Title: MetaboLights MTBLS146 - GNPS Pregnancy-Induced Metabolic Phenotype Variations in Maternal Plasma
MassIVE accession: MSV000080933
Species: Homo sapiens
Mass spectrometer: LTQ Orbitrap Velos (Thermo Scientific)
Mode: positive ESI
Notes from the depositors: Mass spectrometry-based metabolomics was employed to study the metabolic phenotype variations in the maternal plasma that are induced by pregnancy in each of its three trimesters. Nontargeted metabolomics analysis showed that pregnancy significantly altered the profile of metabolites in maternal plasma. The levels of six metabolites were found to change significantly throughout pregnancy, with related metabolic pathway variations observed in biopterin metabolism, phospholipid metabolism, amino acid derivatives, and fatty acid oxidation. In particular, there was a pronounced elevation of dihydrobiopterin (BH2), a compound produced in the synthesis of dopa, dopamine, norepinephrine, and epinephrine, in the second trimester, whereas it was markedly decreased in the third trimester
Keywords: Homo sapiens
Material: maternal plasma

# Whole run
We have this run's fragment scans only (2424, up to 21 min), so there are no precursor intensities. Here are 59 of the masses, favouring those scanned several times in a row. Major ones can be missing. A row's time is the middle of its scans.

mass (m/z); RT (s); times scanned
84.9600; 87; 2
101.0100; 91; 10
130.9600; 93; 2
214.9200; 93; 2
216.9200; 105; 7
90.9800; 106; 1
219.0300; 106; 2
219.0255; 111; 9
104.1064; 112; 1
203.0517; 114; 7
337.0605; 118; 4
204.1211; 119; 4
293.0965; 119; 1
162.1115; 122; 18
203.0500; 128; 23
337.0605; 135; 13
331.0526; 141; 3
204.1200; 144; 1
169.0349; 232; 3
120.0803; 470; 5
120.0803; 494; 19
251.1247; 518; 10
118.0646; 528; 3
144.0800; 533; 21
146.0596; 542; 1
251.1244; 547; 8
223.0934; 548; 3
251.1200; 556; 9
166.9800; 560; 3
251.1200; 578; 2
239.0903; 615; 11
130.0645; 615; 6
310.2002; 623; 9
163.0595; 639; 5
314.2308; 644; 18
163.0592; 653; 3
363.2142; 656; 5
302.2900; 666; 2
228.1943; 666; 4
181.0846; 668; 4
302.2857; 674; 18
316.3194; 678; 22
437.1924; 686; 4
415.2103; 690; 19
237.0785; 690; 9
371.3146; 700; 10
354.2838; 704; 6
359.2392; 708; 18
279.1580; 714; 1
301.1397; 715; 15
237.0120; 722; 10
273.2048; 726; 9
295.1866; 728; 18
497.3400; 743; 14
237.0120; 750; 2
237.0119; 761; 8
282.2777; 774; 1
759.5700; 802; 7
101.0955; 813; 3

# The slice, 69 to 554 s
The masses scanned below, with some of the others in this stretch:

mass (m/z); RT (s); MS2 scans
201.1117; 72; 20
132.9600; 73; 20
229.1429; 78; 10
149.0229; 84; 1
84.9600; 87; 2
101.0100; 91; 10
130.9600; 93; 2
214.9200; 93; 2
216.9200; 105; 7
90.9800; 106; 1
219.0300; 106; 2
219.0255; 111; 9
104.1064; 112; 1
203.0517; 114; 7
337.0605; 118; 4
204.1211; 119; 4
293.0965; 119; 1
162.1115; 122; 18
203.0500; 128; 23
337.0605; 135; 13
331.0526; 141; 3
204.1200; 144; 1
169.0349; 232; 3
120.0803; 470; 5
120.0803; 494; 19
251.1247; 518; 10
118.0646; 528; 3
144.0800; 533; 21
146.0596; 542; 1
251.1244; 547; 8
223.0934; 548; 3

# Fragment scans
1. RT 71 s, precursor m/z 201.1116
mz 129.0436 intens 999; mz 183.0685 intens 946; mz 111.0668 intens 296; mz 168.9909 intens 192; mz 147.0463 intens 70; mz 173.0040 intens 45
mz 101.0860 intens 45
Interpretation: Best ion formula, uncertain: C10H17O4+. This scan alone may not settle the call. Some main peaks are unassigned, so the spectrum may be mixed.

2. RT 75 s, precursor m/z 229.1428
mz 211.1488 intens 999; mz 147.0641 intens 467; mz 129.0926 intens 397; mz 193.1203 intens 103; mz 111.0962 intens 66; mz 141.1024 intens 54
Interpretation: Best ion formula, uncertain: C12H21O4+. This scan alone may not settle the call. Some main peaks are unassigned, so the spectrum may be mixed.

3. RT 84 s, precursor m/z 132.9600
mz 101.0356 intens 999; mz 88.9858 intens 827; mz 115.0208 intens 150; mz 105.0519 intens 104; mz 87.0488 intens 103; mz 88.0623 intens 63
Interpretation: Reads as inorganic or metal-containing ion. This scan alone may not settle the call.

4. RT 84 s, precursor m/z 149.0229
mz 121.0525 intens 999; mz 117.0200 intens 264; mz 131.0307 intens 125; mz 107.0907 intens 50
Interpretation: Best ion formula, uncertain: C8H5O3+. This scan alone may not settle the call. Some main peaks are unassigned, so the spectrum may be mixed.

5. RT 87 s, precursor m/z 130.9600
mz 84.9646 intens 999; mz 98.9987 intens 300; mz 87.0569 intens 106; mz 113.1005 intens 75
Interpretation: Reads as inorganic or metal-containing ion. This scan alone may not settle the call.

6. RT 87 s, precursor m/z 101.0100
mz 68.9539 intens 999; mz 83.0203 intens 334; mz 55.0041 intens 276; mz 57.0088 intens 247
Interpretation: Reads as inorganic or metal-containing ion. This scan alone may not settle the call.

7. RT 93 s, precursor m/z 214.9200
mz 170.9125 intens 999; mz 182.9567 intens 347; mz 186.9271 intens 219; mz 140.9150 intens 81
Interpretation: Reads as inorganic or metal-containing ion.

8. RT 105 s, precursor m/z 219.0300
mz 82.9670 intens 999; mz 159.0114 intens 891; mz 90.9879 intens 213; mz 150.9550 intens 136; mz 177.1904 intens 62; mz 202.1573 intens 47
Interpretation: Reads as inorganic or metal-containing ion. This scan alone may not settle the call.

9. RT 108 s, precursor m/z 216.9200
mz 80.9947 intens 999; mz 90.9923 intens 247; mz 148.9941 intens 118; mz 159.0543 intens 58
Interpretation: Reads as inorganic or metal-containing ion. This scan alone may not settle the call.

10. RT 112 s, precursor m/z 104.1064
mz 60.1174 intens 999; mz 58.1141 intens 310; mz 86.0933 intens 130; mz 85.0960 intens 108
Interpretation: Best ion formula, uncertain: C5H14NO+.

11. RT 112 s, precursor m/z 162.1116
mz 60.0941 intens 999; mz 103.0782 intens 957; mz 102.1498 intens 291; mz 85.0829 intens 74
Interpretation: Best ion formula, uncertain: C7H16NO3+. This scan alone may not settle the call. Some main peaks are unassigned, so the spectrum may be mixed.

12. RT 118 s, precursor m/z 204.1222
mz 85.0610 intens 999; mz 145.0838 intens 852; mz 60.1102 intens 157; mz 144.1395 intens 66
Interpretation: Ion formula C9H18NO4+; adduct and structure open. This scan alone may not settle the call. Some main peaks are unassigned, so the spectrum may be mixed.

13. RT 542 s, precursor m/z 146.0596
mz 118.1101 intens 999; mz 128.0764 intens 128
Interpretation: Best ion formula, uncertain: C9H8NO+. This scan alone may not settle the call. Some main peaks are unassigned, so the spectrum may be mixed.

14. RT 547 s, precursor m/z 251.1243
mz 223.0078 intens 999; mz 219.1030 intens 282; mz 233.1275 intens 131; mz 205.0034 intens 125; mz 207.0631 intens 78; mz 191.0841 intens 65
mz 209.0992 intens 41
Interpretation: Best ion formula, uncertain: C12H20NaO4+. Another ion of the same compound would help confirm this. Some main peaks are unassigned, so the spectrum may be mixed.

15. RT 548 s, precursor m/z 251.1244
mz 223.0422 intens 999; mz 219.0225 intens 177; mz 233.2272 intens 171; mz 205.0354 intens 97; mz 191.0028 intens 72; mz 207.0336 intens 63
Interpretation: Ion formula C12H20NaO4+; adduct and structure open. Another ion of the same compound would help confirm this. Some main peaks are unassigned, so the spectrum may be mixed.

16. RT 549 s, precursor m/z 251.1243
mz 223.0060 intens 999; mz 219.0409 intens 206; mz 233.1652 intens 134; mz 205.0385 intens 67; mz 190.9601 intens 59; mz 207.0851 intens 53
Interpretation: Best ion formula, uncertain: C12H20NaO4+. Another ion of the same compound would help confirm this. Some main peaks are unassigned, so the spectrum may be mixed.

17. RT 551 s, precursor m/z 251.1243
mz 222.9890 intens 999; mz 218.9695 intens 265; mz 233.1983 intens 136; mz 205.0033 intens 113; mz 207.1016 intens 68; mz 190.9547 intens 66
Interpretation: Best ion formula, uncertain: C12H20NaO4+. Another ion of the same compound would help confirm this. Some main peaks are unassigned, so the spectrum may be mixed.

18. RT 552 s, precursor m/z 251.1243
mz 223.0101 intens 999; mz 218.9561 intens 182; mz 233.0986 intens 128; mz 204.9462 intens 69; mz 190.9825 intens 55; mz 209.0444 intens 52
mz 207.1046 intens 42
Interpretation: Best ion formula, uncertain: C12H20NaO4+. Another ion of the same compound would help confirm this. Some main peaks are unassigned, so the spectrum may be mixed.

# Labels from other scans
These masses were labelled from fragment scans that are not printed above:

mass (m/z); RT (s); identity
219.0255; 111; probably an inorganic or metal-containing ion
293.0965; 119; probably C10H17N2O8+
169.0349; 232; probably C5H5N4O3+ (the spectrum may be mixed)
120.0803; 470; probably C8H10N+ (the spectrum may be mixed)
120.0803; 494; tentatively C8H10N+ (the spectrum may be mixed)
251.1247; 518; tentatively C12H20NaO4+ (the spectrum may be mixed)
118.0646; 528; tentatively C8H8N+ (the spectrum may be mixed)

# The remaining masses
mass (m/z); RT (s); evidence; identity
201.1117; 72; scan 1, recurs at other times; tentatively C10H17O4+ (the spectrum may be mixed) (perhaps background, or a peak's tail)
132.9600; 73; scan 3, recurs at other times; probably an inorganic or metal-containing ion (perhaps background, or a peak's tail)
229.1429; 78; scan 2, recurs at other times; tentatively C12H21O4+ (the spectrum may be mixed) (perhaps background, or a peak's tail)
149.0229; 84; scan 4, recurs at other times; tentatively C8H5O3+ (the spectrum may be mixed) (perhaps background, or a peak's tail)
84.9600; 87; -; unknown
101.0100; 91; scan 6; probably an inorganic or metal-containing ion
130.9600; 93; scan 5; probably an inorganic or metal-containing ion
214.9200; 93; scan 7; probably an inorganic or metal-containing ion
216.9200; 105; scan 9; probably an inorganic or metal-containing ion
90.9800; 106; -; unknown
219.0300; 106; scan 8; probably an inorganic or metal-containing ion
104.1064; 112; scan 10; tentatively C5H14NO+
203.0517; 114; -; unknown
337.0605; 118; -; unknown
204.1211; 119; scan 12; probably C9H18NO4+ (the spectrum may be mixed)
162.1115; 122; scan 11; tentatively C7H16NO3+ (the spectrum may be mixed)
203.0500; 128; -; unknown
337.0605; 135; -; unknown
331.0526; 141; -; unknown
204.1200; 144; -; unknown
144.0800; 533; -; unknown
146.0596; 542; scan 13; tentatively C9H8NO+ (the spectrum may be mixed)
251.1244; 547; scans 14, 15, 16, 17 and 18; tentatively C12H20NaO4+ (the spectrum may be mixed)
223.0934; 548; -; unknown